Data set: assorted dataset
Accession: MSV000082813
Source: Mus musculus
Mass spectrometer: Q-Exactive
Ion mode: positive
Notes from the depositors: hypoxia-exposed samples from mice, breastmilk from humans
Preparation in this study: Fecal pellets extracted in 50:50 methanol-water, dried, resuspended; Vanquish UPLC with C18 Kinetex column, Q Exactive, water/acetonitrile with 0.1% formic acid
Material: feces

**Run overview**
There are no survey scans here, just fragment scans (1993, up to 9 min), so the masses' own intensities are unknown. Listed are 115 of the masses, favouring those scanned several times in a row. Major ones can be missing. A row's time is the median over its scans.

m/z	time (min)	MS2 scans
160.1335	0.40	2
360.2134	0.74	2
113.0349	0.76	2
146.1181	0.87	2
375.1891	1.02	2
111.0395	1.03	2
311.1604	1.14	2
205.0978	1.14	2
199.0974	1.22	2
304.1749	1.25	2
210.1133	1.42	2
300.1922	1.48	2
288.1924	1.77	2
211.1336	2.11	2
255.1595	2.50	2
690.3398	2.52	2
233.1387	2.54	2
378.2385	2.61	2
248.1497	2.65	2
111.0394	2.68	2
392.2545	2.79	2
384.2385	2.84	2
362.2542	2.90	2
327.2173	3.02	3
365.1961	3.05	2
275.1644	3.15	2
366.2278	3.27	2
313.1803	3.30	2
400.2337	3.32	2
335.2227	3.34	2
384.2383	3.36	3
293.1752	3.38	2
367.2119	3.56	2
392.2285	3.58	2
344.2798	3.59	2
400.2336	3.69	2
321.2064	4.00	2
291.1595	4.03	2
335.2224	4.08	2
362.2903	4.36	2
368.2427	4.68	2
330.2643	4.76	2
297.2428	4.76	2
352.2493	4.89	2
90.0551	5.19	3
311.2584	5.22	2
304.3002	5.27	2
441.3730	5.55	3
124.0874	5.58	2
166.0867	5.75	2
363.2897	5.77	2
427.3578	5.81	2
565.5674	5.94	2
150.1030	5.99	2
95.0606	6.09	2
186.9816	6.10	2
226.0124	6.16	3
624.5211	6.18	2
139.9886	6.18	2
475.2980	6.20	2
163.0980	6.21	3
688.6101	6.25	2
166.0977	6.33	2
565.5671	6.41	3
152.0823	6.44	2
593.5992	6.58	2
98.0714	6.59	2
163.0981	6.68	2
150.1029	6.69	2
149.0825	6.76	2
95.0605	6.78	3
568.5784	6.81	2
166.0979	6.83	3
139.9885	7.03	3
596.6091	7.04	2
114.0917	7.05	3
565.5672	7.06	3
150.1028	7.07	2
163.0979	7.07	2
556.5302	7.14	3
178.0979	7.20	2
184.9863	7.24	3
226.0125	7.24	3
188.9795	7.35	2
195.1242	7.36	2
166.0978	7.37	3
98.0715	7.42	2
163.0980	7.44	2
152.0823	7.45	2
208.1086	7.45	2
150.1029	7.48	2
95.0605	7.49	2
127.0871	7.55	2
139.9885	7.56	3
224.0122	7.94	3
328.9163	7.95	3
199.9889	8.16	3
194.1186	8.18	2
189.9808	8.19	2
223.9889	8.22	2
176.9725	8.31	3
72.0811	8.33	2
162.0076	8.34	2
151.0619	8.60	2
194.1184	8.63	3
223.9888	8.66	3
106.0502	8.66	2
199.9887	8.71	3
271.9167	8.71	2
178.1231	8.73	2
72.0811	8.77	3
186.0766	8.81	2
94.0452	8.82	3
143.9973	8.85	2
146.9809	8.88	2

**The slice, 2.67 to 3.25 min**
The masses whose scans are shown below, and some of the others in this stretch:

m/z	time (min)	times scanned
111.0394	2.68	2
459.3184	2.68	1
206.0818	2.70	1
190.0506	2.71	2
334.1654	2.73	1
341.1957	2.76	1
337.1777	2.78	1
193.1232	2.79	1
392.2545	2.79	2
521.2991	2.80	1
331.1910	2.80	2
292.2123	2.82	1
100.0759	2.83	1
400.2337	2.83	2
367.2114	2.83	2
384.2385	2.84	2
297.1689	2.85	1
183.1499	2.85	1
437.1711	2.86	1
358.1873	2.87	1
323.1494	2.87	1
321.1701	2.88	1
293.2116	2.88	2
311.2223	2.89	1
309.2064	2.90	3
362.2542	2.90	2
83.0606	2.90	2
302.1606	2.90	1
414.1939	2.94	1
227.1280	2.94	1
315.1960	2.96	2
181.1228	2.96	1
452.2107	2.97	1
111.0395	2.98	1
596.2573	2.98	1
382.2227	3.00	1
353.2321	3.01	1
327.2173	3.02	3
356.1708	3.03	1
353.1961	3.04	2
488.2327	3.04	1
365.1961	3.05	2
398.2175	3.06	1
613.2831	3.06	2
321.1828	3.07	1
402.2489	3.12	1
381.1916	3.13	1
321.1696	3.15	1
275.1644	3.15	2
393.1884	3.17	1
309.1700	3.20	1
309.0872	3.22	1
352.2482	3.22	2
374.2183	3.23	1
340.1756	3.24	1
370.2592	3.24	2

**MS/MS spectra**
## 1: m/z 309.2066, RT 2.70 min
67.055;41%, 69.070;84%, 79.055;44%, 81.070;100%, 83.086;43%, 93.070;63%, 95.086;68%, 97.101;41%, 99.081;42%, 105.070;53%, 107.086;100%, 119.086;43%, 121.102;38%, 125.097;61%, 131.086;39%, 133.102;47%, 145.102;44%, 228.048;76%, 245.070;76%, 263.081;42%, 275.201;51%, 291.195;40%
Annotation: Precursor loses H2O to 291.195. Low-mass fragments fit 145.102 C11H13+, 131.086 C10H11+, 125.097 C8H13O+, 119.086 C9H11+, 107.086 C8H11+, 105.070 C8H9+, 99.081 C6H11O+, 97.101 C7H13+, 95.086 C7H11+, 93.070 C7H9+, 83.086 C6H11+, 81.070 C6H9+, 79.055 C6H7+, 69.070 C5H9+, 67.055 C5H7+. Formula: undetermined. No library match.

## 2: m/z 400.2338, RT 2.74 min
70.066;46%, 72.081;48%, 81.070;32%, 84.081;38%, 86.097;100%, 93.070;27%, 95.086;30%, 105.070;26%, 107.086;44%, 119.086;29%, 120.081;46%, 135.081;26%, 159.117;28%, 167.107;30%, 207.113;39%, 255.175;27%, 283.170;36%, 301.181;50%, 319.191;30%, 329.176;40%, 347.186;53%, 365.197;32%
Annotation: Tentative composition C20H34NO7+. Estimated probability 0.89.
Fragment ions:
81.070 C6H9+
93.070 C7H9+
95.086 C7H11+
105.070 C8H9+
107.086 C8H11+
119.086 C9H11+
135.081 C9H11O+
159.117 C12H15+
167.107 C10H15O2+
255.175 C18H23O+
283.170 C19H23O2+
301.181 C19H25O3+
319.191 C19H27O4+
329.176 C20H25O4+
347.186 C20H27O5+ (loss of 2 H2O + NH3)
365.197 C20H29O6+ (loss of H2O + NH3)

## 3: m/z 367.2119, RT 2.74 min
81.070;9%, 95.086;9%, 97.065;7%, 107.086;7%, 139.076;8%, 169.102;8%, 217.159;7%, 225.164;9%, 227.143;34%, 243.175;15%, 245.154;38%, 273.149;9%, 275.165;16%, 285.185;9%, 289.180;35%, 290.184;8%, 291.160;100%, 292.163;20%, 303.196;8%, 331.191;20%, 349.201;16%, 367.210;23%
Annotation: Composition C20H31O6+; not identified further. Estimated probability 0.93.
Fragment ions:
81.070 C6H9+
95.086 C7H11+
97.065 C6H9O+
107.086 C8H11+
139.076 C8H11O2+
169.102 C13H13+
217.159 C15H21O+
225.164 C17H21+
243.175 C17H23O+
245.154 C16H21O2+
273.149 C17H21O3+
275.165 C17H23O3+ (loss of C3H8O3)
285.185 C19H25O2+
289.180 C18H25O3+ (loss of C2H6O3)
291.160 C17H23O4+ (loss of C3H8O2)
303.196 C19H27O3+ (loss of CH2O2 + H2O)
331.191 C20H27O4+ (loss of 2 H2O)
349.201 C20H29O5+ (loss of H2O)
367.210 C20H31O6+ precursor

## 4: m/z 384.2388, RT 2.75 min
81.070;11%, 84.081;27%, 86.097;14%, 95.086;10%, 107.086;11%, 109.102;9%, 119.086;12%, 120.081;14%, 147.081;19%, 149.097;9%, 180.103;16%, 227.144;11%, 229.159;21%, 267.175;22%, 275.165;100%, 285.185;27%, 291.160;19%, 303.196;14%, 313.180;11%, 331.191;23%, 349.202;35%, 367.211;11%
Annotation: Tentative composition C20H34NO6+. Estimated probability 0.82.
Fragment ions:
81.070 C6H9+
95.086 C7H11+
107.086 C8H11+
109.102 C8H13+
119.086 C9H11+
147.081 C10H11O+
149.097 C10H13O+
180.103 C10H14NO2+
267.175 C19H23O+
275.165 C17H23O3+
285.185 C19H25O2+
291.160 C17H23O4+
303.196 C19H27O3+
313.180 C20H25O3+
331.191 C20H27O4+ (loss of 2 H2O + NH3)
349.202 C20H29O5+ (loss of H2O + NH3)

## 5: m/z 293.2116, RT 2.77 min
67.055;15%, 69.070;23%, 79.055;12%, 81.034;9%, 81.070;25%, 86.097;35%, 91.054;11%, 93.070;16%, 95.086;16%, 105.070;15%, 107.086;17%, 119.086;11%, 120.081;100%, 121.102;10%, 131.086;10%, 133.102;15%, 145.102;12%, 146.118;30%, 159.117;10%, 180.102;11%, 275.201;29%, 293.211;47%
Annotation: Precursor loses H2O to 275.201. Low-mass fragments fit 159.117 C12H15+, 145.102 C11H13+, 131.086 C10H11+, 119.086 C9H11+, 107.086 C8H11+, 105.070 C8H9+, 95.086 C7H11+, 93.070 C7H9+, 91.054 C7H7+, 86.097 C5H12N+, 81.070 C6H9+, 81.034 C5H5O+, 79.055 C6H7+, 69.070 C5H9+, 67.055 C5H7+. Commonly read as 86.097 (leucine or isoleucine immonium), though other structures fit. Formula: undetermined. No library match.

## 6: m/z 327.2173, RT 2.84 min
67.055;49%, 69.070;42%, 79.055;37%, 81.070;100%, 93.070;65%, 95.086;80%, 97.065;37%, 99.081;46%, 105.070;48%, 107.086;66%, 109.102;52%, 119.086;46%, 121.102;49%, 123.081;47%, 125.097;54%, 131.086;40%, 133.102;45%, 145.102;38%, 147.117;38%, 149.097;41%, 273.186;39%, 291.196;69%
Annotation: Composition C18H31O5+; not identified further. Estimated probability 1.00.
Fragment ions:
67.055 C5H7+
69.070 C5H9+
79.055 C6H7+
81.070 C6H9+
93.070 C7H9+
95.086 C7H11+
97.065 C6H9O+
99.081 C6H11O+
105.070 C8H9+
107.086 C8H11+
109.102 C8H13+
119.086 C9H11+
123.081 C8H11O+
125.097 C8H13O+
131.086 C10H11+
145.102 C11H13+
147.117 C11H15+
149.097 C10H13O+
273.186 C18H25O2+ (loss of 3 H2O)
291.196 C18H27O3+ (loss of 2 H2O)

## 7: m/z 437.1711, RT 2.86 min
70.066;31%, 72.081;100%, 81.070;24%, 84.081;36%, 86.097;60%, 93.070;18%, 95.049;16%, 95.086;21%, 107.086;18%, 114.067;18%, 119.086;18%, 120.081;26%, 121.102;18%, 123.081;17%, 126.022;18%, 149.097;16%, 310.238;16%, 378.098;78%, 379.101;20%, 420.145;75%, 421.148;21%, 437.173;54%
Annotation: Tentative composition C24H25N2O6+. This scan alone may not settle the call. Estimated probability 0.80.
Fragment ions:
70.066 C4H8N+
72.081 C4H10N+
81.070 C6H9+
84.081 C5H10N+
86.097 C5H12N+
93.070 C7H9+
95.049 C6H7O+
95.086 C7H11+
107.086 C8H11+
119.086 C9H11+
120.081 C8H10N+
123.081 C8H11O+
149.097 C10H13O+
378.098 C21H16NO6+ (loss of C3H9N)
420.145 C24H22NO6+ (loss of NH3)
437.173 C24H25N2O6+ precursor

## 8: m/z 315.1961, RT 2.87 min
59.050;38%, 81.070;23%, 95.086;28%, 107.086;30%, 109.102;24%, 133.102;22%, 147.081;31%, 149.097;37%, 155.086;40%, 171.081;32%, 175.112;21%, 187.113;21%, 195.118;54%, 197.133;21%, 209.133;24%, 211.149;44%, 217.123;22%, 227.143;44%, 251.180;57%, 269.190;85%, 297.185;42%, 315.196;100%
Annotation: Level 4: C20H27O3+.
Fragment ions:
59.050 C3H7O+
81.070 C6H9+
95.086 C7H11+
107.086 C8H11+
109.102 C8H13+
147.081 C10H11O+
149.097 C10H13O+
155.086 C12H11+
171.081 C12H11O+
175.112 C12H15O+
187.113 C13H15O+
195.118 C15H15+
197.133 C15H17+
209.133 C16H17+
211.149 C16H19+
217.123 C14H17O2+ (loss of C6H10O)
227.143 C16H19O+ (loss of C4H8O2)
251.180 C19H23+ (loss of CH2O2 + H2O)
269.190 C19H25O+ (loss of CH2O2)
297.185 C20H25O2+ (loss of H2O)
315.196 C20H27O3+ precursor

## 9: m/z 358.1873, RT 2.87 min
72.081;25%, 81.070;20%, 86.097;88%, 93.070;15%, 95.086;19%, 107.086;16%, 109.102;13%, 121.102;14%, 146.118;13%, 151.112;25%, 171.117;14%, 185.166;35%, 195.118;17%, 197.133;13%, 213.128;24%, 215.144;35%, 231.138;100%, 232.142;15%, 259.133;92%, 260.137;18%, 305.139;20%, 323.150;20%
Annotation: Tentative composition C17H28NO7+. The call may need more than this one scan. Estimated probability 0.74.
Fragment ions:
72.081 C4H10N+
81.070 C6H9+
86.097 C5H12N+
93.070 C7H9+
95.086 C7H11+
107.086 C8H11+
109.102 C8H13+
146.118 C7H16NO2+
151.112 C10H15O+
171.117 C13H15+
195.118 C15H15+
197.133 C15H17+
213.128 C15H17O+
215.144 C15H19O+
231.138 C15H19O2+
259.133 C16H19O3+
305.139 C17H21O5+ (loss of 2 H2O + NH3)
323.150 C17H23O6+ (loss of H2O + NH3)

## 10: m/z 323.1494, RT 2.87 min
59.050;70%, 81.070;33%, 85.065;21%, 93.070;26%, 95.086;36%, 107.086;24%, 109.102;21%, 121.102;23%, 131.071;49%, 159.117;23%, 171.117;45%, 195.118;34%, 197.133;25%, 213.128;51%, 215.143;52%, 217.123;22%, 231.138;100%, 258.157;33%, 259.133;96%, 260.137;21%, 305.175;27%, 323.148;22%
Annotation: Likely formula C17H22O6 ([M+H]+, ion C17H23O6+). Estimated probability 0.71.
Structure candidates for C17H22O6 [M+H]+, most likely first:
CC(C)(C)C12CC3OC(=O)C4(CCCC34C13COC(=O)C3O)O2 0.18
O=C1OC(=O)C2CC(CC3CCC4C(=O)OC(O)C4C3)CCC12 0.06
CC(C)(C)C1CC2OC(=O)C34CCCC23C12C(OC(=O)C2O)O4 0.05
CC1(O)OC(=O)C2CCC(C3CCC4C(=O)OC(=O)C4C3)CC21 0.04
none of these 0.67
Fragment ions:
59.050 C3H7O+
81.070 C6H9+
85.065 C5H9O+
93.070 C7H9+
95.086 C7H11+
107.086 C8H11+
109.102 C8H13+
131.071 C6H11O3+
159.117 C12H15+
171.117 C13H15+
195.118 C15H15+
197.133 C15H17+
213.128 C15H17O+
215.143 C15H19O+
217.123 C14H17O2+
231.138 C15H19O2+ (loss of C2H4O4)
259.133 C16H19O3+ (loss of CH2O2 + H2O)
323.148 C17H23O6+ precursor

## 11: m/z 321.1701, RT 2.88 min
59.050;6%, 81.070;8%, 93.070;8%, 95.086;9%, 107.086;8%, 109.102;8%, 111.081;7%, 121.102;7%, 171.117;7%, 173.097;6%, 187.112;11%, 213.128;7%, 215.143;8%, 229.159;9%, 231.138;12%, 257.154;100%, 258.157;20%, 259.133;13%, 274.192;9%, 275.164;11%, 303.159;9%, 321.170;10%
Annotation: Likely formula C18H24O5 ([M+H]+, ion C18H25O5+). Estimated probability 0.95.
Fragment ions:
59.050 C3H7O+
81.070 C6H9+
93.070 C7H9+
95.086 C7H11+
107.086 C8H11+
109.102 C8H13+
111.081 C7H11O+
171.117 C13H15+
173.097 C12H13O+
187.112 C13H15O+
213.128 C15H17O+
215.143 C15H19O+
229.159 C16H21O+ (loss of C2H4O4)
231.138 C15H19O2+ (loss of C3H6O3)
257.154 C17H21O2+ (loss of CH2O2 + H2O)
259.133 C16H19O3+ (loss of C2H6O2)
275.164 C17H23O3+ (loss of CH2O2)
303.159 C18H23O4+ (loss of H2O)
321.170 C18H25O5+ precursor

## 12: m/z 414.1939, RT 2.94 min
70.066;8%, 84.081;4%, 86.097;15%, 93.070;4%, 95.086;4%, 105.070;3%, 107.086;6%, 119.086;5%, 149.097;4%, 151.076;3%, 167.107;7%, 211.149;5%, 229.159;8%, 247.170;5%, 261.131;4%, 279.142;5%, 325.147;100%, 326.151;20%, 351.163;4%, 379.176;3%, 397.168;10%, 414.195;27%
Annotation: Low-mass fragments fit 119.086 C9H11+, 107.086 C8H11+, 86.097 C5H12N+, 70.066 C4H8N+. Commonly read as 86.097 (leucine or isoleucine immonium), though other structures fit. Tentative formulas, best first: C20H32NO6S+, score 0.28. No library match.

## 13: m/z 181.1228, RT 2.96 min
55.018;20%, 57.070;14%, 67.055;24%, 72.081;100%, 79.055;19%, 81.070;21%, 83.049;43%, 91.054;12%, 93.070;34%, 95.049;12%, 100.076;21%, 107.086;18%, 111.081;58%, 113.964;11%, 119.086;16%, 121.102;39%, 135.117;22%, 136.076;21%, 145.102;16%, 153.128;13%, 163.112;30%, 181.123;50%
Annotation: Composition C11H17O2+; not identified further. Estimated probability 1.00.
Fragment ions:
55.018 C3H3O+
57.070 C4H9+
67.055 C5H7+
79.055 C6H7+
81.070 C6H9+
83.049 C5H7O+ (loss of C6H10O)
91.054 C7H7+ (loss of C4H10O2)
93.070 C7H9+ (loss of C4H8O2)
95.049 C6H7O+ (loss of C5H10O)
107.086 C8H11+ (loss of C3H6O2)
111.081 C7H11O+ (loss of C4H6O)
119.086 C9H11+ (loss of C2H6O2)
135.117 C10H15+ (loss of CH2O2)
145.102 C11H13+ (loss of 2 H2O)
153.128 C10H17O+ (loss of CO)
163.112 C11H15O+ (loss of H2O)
181.123 C11H17O2+ precursor

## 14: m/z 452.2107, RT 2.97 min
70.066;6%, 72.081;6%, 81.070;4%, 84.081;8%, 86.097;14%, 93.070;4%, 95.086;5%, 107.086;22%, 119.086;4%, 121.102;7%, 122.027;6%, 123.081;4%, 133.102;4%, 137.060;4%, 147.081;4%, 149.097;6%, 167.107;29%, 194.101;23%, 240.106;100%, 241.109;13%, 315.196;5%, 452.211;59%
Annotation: Tentative formulas, best first: C23H34NO6S+, score 0.75. If right, neutral C23H33NO6S, [M+H]+. Under C23H34NO6S+: assigned ions: 315.196 C20H27O3+, 240.106 C12H18NO2S+, 194.101 C11H16NS+, 167.107 C10H15O2+, 149.097 C10H13O+, 147.081 C10H11O+, 137.060 C8H9O2+, 122.027 C3H8NO2S+, 119.086 C9H11+, 107.086 C8H11+, 95.086 C7H11+, 86.097 C5H12N+, 84.081 C5H10N+, 72.081 C4H10N+, 70.066 C4H8N+. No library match.

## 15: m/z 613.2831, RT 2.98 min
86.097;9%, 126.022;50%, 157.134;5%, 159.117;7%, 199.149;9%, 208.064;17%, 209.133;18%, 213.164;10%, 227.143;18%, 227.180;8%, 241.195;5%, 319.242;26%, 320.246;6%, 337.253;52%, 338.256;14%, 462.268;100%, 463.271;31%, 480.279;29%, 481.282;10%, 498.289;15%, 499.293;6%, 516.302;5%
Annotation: Composition C26H49N2O10S2+; not identified further.

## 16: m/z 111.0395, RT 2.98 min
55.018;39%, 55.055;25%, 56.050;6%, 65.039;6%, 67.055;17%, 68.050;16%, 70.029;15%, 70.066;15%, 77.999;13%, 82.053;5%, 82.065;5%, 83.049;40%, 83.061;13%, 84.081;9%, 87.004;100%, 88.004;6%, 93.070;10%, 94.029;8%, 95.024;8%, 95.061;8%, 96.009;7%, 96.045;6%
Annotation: Formula: undetermined. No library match.

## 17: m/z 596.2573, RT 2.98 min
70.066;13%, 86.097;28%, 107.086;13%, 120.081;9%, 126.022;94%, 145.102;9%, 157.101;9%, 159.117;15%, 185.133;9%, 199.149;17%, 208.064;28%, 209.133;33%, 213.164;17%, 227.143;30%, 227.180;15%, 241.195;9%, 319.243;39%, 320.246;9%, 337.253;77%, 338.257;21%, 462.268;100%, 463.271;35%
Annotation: Tentative composition C26H46NO10S2+. Estimated probability 0.90.
Fragment ions:
70.066 C4H8N+
86.097 C5H12N+
107.086 C8H11+
120.081 C8H10N+
126.022 C2H8NO3S+
145.102 C11H13+
157.101 C12H13+
159.117 C12H15+
185.133 C14H17+
199.149 C15H19+
208.064 C7H14NO4S+
209.133 C16H17+
213.164 C16H21+
227.143 C16H19O+
227.180 C17H23+
241.195 C18H25+
319.243 C24H31+
337.253 C24H33O+

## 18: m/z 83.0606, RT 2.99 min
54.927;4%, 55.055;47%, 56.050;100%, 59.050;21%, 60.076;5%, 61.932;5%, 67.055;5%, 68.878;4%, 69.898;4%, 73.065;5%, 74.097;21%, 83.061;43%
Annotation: [M+H]+ of C4H6N2; best candidate, uncertain: Fomepizole, Cc1cn[nH]c1. Estimated probability 0.61.
Structure candidates for C4H6N2 [M+H]+, most likely first:
Fomepizole, Cc1cn[nH]c1 0.61
4-methylimidazole, Cc1cnc[nH]1 0.06
none of these 0.33
Fragment ions:
56.050 C3H6N+ (loss of HCN)
83.061 C4H7N2+ precursor

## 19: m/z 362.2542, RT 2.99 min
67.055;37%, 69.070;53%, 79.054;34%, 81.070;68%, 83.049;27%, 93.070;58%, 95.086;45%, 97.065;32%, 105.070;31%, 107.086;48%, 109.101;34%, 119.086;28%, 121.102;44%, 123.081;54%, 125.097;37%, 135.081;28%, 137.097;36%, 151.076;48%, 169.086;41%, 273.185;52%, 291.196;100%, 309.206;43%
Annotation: Likely formula C18H32O6 ([M+NH4]+, ion C18H36NO6+). Estimated probability 0.96.
Structure candidates for C18H32O6 [M+NH4]+, most likely first:
delta14-10-PhytoF, CCC(O)C=CC1OC(C(O)CCCCCCCC(=O)O)CC1O 0.12
delta14-9-PhytoF, CCC(O)C=CC(O)C1CC(O)C(CCCCCCCC(=O)O)O1 0.06
FA 18:2+4O, CCC(O)C1CC(O)C(C=CC(O)CCCCCCCC(=O)O)O1 0.06
delta10-13-PhytoF, CCC1OC(C(O)C=CC(O)CCCCCCCC(=O)O)CC1O 0.05
none of these 0.71
Fragment ions:
67.055 C5H7+
69.070 C5H9+
79.054 C6H7+
81.070 C6H9+
83.049 C5H7O+
93.070 C7H9+
95.086 C7H11+
97.065 C6H9O+
105.070 C8H9+
107.086 C8H11+
109.101 C8H13+
119.086 C9H11+
123.081 C8H11O+
125.097 C8H13O+
135.081 C9H11O+
137.097 C9H13O+
151.076 C9H11O2+
169.086 C9H13O3+
273.185 C18H25O2+
291.196 C18H27O3+
309.206 C18H29O4+ (loss of 2 H2O + NH3)

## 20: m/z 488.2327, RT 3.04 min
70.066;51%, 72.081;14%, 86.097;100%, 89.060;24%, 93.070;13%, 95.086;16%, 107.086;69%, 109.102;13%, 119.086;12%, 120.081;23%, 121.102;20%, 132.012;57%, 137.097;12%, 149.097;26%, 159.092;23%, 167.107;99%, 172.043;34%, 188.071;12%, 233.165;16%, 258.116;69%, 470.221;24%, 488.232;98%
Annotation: Tentative composition C23H38NO8S+. Estimated probability 0.53.
Fragment ions:
70.066 C4H8N+
72.081 C4H10N+
86.097 C5H12N+
89.060 C4H9O2+
93.070 C7H9+
95.086 C7H11+
107.086 C8H11+
109.102 C8H13+
119.086 C9H11+
120.081 C8H10N+
132.012 C4H6NO2S+
137.097 C9H13O+
149.097 C10H13O+
167.107 C10H15O2+
172.043 C7H10NO2S+
188.071 C11H10NO2+
258.116 C12H20NO3S+
470.221 C23H36NO7S+ (loss of H2O)
488.232 C23H38NO8S+ precursor

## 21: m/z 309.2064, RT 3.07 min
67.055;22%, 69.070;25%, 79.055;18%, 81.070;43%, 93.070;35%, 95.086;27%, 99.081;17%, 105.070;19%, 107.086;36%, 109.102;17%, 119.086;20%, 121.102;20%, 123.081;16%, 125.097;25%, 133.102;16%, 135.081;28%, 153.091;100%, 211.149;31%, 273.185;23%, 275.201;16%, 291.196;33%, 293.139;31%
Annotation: Composition C18H29O4+; not identified further. Estimated probability 1.00.
Fragment ions:
67.055 C5H7+
69.070 C5H9+
79.055 C6H7+
81.070 C6H9+
93.070 C7H9+
95.086 C7H11+
99.081 C6H11O+
105.070 C8H9+
107.086 C8H11+
109.102 C8H13+
119.086 C9H11+
123.081 C8H11O+
125.097 C8H13O+
135.081 C9H11O+
153.091 C9H13O2+
211.149 C16H19+
273.185 C18H25O2+ (loss of 2 H2O)
291.196 C18H27O3+ (loss of H2O)

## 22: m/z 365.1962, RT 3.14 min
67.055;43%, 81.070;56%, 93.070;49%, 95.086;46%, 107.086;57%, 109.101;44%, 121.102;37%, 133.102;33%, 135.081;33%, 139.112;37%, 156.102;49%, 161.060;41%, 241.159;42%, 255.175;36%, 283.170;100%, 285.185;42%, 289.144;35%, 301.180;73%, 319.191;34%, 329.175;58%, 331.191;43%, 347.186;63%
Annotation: Likely formula C20H28O6 ([M+H]+, ion C20H29O6+). Estimated probability 0.82.
Fragment ions:
67.055 C5H7+
81.070 C6H9+
93.070 C7H9+
95.086 C7H11+
107.086 C8H11+
109.101 C8H13+
135.081 C9H11O+
139.112 C9H15O+
161.060 C10H9O2+
241.159 C17H21O+
255.175 C18H23O+
283.170 C19H23O2+
285.185 C19H25O2+ (loss of CH4O4)
289.144 C17H21O4+ (loss of C3H8O2)
301.180 C19H25O3+ (loss of CH2O2 + H2O)
319.191 C19H27O4+ (loss of CH2O2)
329.175 C20H25O4+ (loss of 2 H2O)
347.186 C20H27O5+ (loss of H2O)

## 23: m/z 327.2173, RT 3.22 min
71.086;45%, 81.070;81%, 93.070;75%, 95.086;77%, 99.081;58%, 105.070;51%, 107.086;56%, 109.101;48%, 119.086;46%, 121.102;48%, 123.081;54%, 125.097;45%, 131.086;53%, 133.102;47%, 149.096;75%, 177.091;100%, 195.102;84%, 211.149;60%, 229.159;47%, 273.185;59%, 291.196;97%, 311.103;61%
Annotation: Likely formula C18H30O5 ([M+H]+, ion C18H31O5+). This scan alone may not settle the call. Estimated probability 0.71.
Fragment ions:
71.086 C5H11+
81.070 C6H9+
93.070 C7H9+
95.086 C7H11+
99.081 C6H11O+
105.070 C8H9+
107.086 C8H11+
109.101 C8H13+
119.086 C9H11+
123.081 C8H11O+
125.097 C8H13O+
131.086 C10H11+
149.096 C10H13O+
177.091 C11H13O2+
195.102 C11H15O3+
211.149 C16H19+
229.159 C16H21O+
273.185 C18H25O2+ (loss of 3 H2O)
291.196 C18H27O3+ (loss of 2 H2O)

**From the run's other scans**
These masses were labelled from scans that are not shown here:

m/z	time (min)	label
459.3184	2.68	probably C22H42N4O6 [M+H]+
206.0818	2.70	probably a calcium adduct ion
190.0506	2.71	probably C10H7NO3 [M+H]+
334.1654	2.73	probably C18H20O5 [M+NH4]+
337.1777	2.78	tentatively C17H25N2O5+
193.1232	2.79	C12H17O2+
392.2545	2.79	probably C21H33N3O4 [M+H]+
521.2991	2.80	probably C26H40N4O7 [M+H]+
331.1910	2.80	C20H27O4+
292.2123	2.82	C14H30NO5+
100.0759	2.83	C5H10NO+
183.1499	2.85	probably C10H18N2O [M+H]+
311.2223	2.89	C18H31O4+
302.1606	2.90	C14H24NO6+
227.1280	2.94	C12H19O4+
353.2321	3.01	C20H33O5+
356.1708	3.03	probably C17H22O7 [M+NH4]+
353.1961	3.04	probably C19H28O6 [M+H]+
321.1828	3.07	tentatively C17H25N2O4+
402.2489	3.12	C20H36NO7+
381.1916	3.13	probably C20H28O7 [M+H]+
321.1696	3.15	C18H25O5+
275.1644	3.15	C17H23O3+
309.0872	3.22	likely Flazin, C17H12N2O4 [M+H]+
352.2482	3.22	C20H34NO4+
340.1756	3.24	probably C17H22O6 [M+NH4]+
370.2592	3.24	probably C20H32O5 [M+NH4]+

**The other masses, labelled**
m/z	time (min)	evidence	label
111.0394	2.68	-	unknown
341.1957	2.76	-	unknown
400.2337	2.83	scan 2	tentatively C20H34NO7+
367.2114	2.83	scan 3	C20H31O6+
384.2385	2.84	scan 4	tentatively C20H34NO6+
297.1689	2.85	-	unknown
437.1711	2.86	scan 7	tentatively C24H25N2O6+
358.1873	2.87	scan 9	tentatively C17H28NO7+
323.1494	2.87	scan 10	probably C17H22O6 [M+H]+
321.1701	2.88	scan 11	probably C18H24O5 [M+H]+
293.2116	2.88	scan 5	unknown
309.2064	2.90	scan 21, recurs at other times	C18H29O4+ (perhaps background, or a peak's tail)
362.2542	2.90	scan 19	probably C18H32O6 [M+NH4]+
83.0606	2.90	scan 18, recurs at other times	tentatively Fomepizole, C4H6N2 [M+H]+ (perhaps background, or a peak's tail)
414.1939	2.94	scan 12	unknown
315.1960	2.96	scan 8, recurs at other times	C20H27O3+ (perhaps background, or a peak's tail)
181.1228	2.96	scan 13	C11H17O2+
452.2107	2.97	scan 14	unknown
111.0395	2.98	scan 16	unknown
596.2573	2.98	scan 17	tentatively C26H46NO10S2+
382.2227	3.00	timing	probably [M+NH4]+ of the molecule that gives 365.1961 (C20H28O6)
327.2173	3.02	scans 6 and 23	probably C18H30O5 [M+H]+
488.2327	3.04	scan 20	tentatively C23H38NO8S+
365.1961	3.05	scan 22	probably C20H28O6 [M+H]+
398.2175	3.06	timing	probably [M+NH4]+ of the molecule that gives 381.1916 (C20H28O7)
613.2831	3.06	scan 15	probably C26H49N2O10S2+
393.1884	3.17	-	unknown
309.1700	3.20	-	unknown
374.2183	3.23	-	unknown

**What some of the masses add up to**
- At 3.05 min, 2 masses probably come from one molecule, C20H28O6: 365.1961 [M+H]+ and 382.2227 [M+NH4]+.
- At 3.13 min, 2 masses probably come from one molecule, C20H28O7: 381.1916 [M+H]+ and 398.2175 [M+NH4]+.